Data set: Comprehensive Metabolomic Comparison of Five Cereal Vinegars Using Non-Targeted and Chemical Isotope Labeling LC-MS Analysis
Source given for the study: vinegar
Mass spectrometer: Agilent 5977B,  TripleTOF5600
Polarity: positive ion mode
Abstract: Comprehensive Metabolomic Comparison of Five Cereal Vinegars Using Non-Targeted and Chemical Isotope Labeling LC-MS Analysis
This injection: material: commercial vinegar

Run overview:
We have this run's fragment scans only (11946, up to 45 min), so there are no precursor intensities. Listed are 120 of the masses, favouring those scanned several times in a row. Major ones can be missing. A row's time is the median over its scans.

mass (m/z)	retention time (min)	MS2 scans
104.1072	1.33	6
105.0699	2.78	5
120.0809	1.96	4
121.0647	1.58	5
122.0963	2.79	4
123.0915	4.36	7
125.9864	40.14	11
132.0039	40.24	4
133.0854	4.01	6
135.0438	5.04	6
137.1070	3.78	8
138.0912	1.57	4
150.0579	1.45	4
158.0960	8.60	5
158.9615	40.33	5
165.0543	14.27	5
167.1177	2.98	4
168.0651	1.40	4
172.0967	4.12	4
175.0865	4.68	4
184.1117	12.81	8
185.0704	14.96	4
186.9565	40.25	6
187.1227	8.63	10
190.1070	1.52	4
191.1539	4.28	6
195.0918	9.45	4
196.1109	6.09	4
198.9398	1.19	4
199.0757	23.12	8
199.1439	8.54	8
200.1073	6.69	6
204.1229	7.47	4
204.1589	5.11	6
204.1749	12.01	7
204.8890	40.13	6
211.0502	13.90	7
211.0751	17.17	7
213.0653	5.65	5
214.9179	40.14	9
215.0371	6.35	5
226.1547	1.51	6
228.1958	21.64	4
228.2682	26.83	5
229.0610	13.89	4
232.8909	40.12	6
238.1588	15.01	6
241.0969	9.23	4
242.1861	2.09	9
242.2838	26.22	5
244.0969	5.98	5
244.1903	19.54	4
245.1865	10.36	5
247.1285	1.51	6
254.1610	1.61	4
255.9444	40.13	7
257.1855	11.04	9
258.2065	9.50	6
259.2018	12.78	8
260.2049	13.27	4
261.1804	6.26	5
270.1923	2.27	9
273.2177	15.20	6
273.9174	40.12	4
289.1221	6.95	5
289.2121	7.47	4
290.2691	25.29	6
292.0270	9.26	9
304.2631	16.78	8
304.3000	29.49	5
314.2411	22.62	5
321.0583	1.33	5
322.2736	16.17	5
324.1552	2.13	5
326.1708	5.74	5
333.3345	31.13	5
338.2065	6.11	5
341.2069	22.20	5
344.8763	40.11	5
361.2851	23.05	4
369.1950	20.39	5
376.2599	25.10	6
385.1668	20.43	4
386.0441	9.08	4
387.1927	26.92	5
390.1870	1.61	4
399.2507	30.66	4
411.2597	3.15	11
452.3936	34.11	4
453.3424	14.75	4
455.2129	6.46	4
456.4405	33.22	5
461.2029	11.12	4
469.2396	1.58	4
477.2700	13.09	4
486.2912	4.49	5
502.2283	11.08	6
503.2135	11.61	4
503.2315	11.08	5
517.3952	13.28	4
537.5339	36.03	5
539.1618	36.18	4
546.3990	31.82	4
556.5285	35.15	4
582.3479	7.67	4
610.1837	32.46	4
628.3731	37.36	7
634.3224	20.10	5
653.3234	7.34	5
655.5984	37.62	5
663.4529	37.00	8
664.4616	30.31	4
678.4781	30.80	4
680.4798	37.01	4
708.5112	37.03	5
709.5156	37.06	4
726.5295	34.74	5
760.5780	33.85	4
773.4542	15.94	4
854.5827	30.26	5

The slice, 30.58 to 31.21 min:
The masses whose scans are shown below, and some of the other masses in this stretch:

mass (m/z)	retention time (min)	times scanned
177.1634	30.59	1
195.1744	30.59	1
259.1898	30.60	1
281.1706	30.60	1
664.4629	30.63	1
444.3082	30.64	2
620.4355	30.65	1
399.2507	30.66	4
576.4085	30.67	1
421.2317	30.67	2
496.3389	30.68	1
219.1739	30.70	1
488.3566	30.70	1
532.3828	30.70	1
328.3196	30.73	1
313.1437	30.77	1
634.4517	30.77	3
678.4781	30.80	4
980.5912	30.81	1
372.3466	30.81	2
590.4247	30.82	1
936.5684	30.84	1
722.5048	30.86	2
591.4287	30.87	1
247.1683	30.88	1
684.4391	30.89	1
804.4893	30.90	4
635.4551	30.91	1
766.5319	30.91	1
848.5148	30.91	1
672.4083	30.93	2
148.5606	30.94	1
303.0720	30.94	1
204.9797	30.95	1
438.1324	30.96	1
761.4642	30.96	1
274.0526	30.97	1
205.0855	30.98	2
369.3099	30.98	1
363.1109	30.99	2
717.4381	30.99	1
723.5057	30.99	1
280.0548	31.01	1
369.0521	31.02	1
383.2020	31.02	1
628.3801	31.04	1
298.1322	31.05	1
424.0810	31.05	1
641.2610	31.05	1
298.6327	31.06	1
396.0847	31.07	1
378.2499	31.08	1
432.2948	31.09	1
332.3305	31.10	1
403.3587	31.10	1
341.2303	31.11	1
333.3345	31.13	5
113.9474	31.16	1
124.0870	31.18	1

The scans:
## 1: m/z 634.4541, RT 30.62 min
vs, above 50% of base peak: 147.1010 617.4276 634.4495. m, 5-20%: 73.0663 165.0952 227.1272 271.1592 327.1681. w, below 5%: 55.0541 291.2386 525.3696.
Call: Ion C33H64NO10+, likely [M+NH4]+ of C33H60O10; structure open. Estimated probability 0.92.
Peaks: m/z 55.0541 C4H7+ | m/z 147.1010 C7H15O3+ | m/z 227.1272 C12H19O4+ | m/z 271.1592 C17H21NO2+• | m/z 617.4276 C33H61O10+ (NH3 lost) | m/z 634.4495 C33H64NO10+ precursor

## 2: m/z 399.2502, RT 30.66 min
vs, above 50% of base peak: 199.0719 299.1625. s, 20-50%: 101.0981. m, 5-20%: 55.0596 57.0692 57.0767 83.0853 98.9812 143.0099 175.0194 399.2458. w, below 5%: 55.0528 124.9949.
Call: C18H39O7P, seen as [M+H]+. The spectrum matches Tri(butoxyethyl)phosphate, CCCCOCCOP(=O)(OCCOCCCC)OCCOCCCC (MSI level 2). Class: Organic acids and derivatives / Organic phosphoric acids and derivatives.
Peaks: m/z 57.0692 C4H9+ | m/z 83.0853 C6H11+ | m/z 143.0099 C2H8O5P+ | m/z 299.1625 C12H28O6P+

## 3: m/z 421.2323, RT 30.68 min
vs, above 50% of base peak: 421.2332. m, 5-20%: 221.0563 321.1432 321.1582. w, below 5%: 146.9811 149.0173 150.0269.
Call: Elutes with scan 2, and the two masses fit one molecule, C18H39O7P, as [M+H]+ there and [M+Na]+ here. Tentatively Tri(butoxyethyl)phosphate, CCCCOCCOP(=O)(OCCOCCCC)OCCOCCCC (C18H39O7P, [M+Na]+). Estimated probability 0.56. Likely class: Organic phosphoric acids and derivatives.
Possible structures for C18H39O7P [M+Na]+ (probability): Tri(butoxyethyl)phosphate, CCCCOCCOP(=O)(OCCOCCCC)OCCOCCCC, p=68% | other, p=32%
Peaks: m/z 146.9811 C2H5NaO4P+ | m/z 321.1432 C12H27NaO6P+ | m/z 421.2332 C18H39NaO7P+ precursor

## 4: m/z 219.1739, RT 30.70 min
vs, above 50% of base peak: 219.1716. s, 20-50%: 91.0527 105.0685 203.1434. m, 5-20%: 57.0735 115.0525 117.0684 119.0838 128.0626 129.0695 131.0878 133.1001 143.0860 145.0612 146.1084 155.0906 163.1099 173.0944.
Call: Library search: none. No formula scored well.

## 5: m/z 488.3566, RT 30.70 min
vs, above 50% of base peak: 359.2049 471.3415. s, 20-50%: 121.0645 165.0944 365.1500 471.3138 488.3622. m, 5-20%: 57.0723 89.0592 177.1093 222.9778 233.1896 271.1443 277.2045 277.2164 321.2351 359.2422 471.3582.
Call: Ion formula probably C26H50NO7+.

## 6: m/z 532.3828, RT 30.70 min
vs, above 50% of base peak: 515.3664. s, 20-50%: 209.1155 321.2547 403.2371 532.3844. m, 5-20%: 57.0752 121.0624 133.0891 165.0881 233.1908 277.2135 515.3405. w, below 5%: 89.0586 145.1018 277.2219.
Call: Ion formula probably C28H54NO8+. This spectrum alone may not be enough to confirm it. Much of the strong signal is not assigned to this ion.

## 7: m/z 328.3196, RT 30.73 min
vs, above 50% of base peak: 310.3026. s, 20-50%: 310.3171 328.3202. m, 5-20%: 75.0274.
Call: Ion formula probably C20H42NO2+.

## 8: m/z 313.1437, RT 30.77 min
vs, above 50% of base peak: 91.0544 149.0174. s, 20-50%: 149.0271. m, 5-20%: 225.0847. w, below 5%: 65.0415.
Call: [M+H]+ of C19H20O4; a weak lead is Benzyl butyl phthalate, CCCCOC(=O)c1ccccc1C(=O)OCc1ccccc1 or something close to it. Estimated probability 0.67.
Peaks: m/z 91.0544 C7H7+

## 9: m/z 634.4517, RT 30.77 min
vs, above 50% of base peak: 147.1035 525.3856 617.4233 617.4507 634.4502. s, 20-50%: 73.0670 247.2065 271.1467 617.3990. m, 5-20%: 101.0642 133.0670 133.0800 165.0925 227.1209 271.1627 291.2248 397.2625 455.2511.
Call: The ion is C33H64NO10+. A better scan would help confirm this. Estimated probability 0.90.
Peaks: m/z 165.0925 C10H13O2+ | m/z 247.2065 C17H27O+ | m/z 617.4233 C33H61O10+ (NH3 lost) | m/z 634.4502 C33H64NO10+ precursor

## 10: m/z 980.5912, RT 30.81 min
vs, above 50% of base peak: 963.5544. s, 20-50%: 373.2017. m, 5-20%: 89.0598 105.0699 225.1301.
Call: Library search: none. No formula scored well. Fragments with one fitting formula: 105.0699 C8H9+, 89.0598 C4H9O2+.

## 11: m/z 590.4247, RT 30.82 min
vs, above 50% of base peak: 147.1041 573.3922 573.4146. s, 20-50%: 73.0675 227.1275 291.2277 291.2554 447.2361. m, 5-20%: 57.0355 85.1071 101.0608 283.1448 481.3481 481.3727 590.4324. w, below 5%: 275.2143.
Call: The ion is C31H60NO9+. A better scan would help confirm this.

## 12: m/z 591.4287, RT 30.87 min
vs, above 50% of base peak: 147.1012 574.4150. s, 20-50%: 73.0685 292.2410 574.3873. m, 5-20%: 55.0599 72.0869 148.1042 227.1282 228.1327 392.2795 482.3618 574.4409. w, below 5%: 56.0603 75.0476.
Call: Ion formula probably C31H60NO9+. What was isolated is the M+1 isotope of that ion.

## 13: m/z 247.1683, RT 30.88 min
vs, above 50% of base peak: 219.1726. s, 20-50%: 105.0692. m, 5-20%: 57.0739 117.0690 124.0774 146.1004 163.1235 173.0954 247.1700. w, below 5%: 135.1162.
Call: Ion formula probably C16H23O2+. A better scan would help confirm this.

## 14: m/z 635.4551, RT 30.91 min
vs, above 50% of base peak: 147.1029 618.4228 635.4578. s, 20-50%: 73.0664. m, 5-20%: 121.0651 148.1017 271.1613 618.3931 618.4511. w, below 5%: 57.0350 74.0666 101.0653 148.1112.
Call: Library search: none. Formula candidates: C34H69O6P2+, score 0.30.

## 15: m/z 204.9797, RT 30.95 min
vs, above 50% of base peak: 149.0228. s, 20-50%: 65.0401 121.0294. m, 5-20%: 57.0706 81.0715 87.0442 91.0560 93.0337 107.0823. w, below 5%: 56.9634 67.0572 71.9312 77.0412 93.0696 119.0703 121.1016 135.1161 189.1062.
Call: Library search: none. No formula scored well.

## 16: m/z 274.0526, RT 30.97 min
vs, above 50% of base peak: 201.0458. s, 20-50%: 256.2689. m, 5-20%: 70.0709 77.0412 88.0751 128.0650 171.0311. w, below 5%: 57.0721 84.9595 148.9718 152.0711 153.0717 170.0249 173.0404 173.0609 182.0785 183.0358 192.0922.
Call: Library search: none. Formula candidates: C14H12NO3S+, score 0.56. Top candidate: [M+H]+ of C14H11NO3S. Fragments with one fitting formula: 88.0751 C4H10NO+.

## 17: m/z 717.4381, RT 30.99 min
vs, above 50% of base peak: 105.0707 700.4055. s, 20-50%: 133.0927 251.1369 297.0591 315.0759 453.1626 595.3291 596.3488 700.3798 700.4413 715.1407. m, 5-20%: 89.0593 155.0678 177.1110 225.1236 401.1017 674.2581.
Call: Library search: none. No formula scored well. Fragments with one fitting formula: 105.0707 C8H9+, 89.0593 C4H9O2+. Often a marker: 89.0593 (polyethylene glycol unit); isomers are possible.

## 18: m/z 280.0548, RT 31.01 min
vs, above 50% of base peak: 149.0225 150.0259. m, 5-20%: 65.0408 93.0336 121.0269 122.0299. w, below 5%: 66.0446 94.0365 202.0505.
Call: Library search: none. Formula candidates: C12H11FN3O2S+, score 0.38.

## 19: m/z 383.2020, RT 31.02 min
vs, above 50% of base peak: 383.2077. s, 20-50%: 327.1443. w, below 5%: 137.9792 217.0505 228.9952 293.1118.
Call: Ion formula probably C18H32NaO7+. Another ion of the same compound would help confirm this. Estimated probability 0.56.
Peaks: m/z 327.1443 C14H24NaO7+ (C4H8 lost) | m/z 383.2077 C18H32NaO7+ precursor

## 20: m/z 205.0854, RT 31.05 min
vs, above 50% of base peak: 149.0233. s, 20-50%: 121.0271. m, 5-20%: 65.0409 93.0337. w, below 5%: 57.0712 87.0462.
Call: Likely Monobutyl phthalate, CCCCOC(=O)c1ccccc1C(=O)O (C12H14O4, [M+H-H2O]+). Estimated probability 0.81. Likely class: Benzene and substituted derivatives.
Possible structures for C12H14O4 [M+H-H2O]+ (probability): Monobutyl phthalate, CCCCOC(=O)c1ccccc1C(=O)O, p=81% | other, p=19%
Peaks: m/z 93.0337 C6H5O+ | m/z 149.0233 C8H5O3+ (piece *C(=O)c1ccccc1C(=O)O)

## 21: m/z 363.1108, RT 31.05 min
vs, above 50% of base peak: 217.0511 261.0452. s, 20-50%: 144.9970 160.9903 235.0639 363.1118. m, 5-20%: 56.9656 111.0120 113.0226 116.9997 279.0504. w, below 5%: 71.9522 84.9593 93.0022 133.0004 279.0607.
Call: Likely metal adduct ion. Estimated probability 0.54.

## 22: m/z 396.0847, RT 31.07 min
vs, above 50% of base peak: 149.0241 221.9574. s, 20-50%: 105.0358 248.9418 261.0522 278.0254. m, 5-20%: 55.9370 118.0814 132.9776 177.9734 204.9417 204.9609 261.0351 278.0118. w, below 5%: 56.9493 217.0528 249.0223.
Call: Likely inorganic or metal-containing ion. A better scan would help confirm this. Estimated probability 0.61.

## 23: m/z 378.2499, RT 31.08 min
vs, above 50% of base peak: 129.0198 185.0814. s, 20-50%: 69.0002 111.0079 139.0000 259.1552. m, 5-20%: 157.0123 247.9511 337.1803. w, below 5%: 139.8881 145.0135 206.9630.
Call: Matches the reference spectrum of Tributyl citrate. Formula C18H32O7, ion [M+NH4]+, structure CCCCOC(=O)CC(O)(CC(=O)OCCCC)C(=O)OCCCC. Class: Organic acids and derivatives > Carboxylic acids and derivatives.
Peaks: m/z 111.0079 C5H3O3+ | m/z 185.0814 C9H13O4+ | m/z 259.1552 C13H23O5+

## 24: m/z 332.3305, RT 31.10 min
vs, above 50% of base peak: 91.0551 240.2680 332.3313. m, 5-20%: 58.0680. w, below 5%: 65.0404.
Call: [M]+ of C23H42N: Benzyl-dimethyl-tetradecylammonium, CCCCCCCCCCCCCC[N+](C)(C)Cc1ccccc1, or an isomer much like it. Estimated probability 0.96. Likely class: Benzene and substituted derivatives.
Peaks: m/z 91.0551 C7H7+ | m/z 240.2680 C16H34N+ (C7H8 lost) | m/z 332.3313 C23H42N+ precursor

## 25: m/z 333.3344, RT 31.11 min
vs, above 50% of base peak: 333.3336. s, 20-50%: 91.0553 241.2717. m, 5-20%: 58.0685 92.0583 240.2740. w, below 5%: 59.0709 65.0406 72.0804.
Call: The ion is C23H42N+. What was isolated is the M+1 isotope of that ion.

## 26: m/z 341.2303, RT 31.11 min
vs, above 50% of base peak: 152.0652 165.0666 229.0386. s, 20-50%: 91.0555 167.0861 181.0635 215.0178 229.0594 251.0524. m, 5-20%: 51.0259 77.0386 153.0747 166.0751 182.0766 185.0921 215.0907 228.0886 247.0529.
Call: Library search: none. No formula scored well. Fragments with one fitting formula: 91.0555 C7H7+, 77.0386 C6H5+. Often a marker: 91.0555 (benzyl or tropylium); isomers are possible.

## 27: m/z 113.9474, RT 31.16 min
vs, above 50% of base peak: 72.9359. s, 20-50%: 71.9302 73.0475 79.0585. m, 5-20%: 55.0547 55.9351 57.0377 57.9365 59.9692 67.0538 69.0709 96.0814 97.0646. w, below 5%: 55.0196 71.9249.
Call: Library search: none. No formula scored well.

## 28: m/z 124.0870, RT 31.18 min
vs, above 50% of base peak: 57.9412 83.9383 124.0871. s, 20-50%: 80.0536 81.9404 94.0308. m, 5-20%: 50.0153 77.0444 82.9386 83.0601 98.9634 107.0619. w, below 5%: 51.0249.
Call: Ion formula probably C6H10N3+. This spectrum alone may not be enough to confirm it. Much of the strong signal is not assigned to this ion.

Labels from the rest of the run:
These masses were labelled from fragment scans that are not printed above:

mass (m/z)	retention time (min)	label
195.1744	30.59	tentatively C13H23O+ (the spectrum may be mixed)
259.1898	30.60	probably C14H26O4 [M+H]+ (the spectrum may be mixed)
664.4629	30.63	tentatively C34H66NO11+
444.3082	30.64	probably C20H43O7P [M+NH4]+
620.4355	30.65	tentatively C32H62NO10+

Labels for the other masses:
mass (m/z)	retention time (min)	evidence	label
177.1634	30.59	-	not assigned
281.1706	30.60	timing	probably [M+Na]+ of the molecule that gives 259.1898 (C14H26O4)
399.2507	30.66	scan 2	putatively Tri(butoxyethyl)phosphate, C18H39O7P [M+H]+, usually a lab contaminant
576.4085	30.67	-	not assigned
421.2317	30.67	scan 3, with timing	probably [M+Na]+ of the molecule that gives 399.2507 (putatively Tri(butoxyethyl)phosphate), usually a lab contaminant
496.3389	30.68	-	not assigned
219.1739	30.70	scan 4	not assigned
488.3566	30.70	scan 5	tentatively C26H50NO7+
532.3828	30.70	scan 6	tentatively C28H54NO8+ (the spectrum may be mixed)
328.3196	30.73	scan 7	tentatively C20H42NO2+
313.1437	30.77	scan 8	tentatively Benzyl butyl phthalate or an isomer, C19H20O4 [M+H]+, usually a lab contaminant
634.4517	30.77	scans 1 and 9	probably C33H60O10 [M+NH4]+, in a PEG-type series, so probably a contaminant
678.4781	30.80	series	probably a PEG-type polymer or detergent, one of a series with steps of C2H4O
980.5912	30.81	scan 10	not assigned
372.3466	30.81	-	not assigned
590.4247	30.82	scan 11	probably C31H60NO9+
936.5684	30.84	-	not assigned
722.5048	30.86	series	probably a PEG-type polymer or detergent, one of a series with steps of C2H4O
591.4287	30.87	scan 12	perhaps an isotope peak of C31H60NO9+
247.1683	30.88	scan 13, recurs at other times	tentatively C16H23O2+ (perhaps background, or a peak's tail)
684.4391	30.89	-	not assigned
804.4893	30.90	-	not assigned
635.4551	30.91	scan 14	not assigned
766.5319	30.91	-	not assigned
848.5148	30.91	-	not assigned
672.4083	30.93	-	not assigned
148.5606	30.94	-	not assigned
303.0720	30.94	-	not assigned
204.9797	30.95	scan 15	not assigned
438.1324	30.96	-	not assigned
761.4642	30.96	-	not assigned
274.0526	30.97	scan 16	not assigned
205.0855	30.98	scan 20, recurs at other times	likely Monobutyl phthalate, C12H14O4 [M+H-H2O]+, usually a lab contaminant (perhaps background, or a peak's tail)
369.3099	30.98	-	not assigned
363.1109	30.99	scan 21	probably a metal adduct ion
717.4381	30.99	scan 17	not assigned
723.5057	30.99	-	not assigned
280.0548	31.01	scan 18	not assigned
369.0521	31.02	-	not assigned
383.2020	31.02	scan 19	tentatively C18H32NaO7+
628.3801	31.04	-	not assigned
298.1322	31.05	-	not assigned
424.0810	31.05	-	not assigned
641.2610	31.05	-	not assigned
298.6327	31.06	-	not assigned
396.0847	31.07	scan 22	probably an inorganic or metal-containing ion
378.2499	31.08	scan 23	putatively Tributyl citrate, C18H32O7 [M+NH4]+, usually a lab contaminant
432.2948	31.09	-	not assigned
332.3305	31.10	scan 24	Benzyl-dimethyl-tetradecylammonium or an isomer, C23H42N [M]+, usually a lab contaminant
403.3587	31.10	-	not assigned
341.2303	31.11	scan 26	not assigned
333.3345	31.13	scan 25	perhaps an isotope peak of C23H42N+
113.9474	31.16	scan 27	not assigned
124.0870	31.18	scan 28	tentatively C6H10N3+ (the spectrum may be mixed)

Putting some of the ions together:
- At 30.60 min, 2 masses probably come from one molecule, C14H26O4: 259.1898 [M+H]+ and 281.1706 [M+Na]+.
- At 30.66 min, 2 masses probably come from one molecule, putatively Tri(butoxyethyl)phosphate (C18H39O7P), usually a lab contaminant: 399.2507 [M+H]+ and 421.2317 [M+Na]+.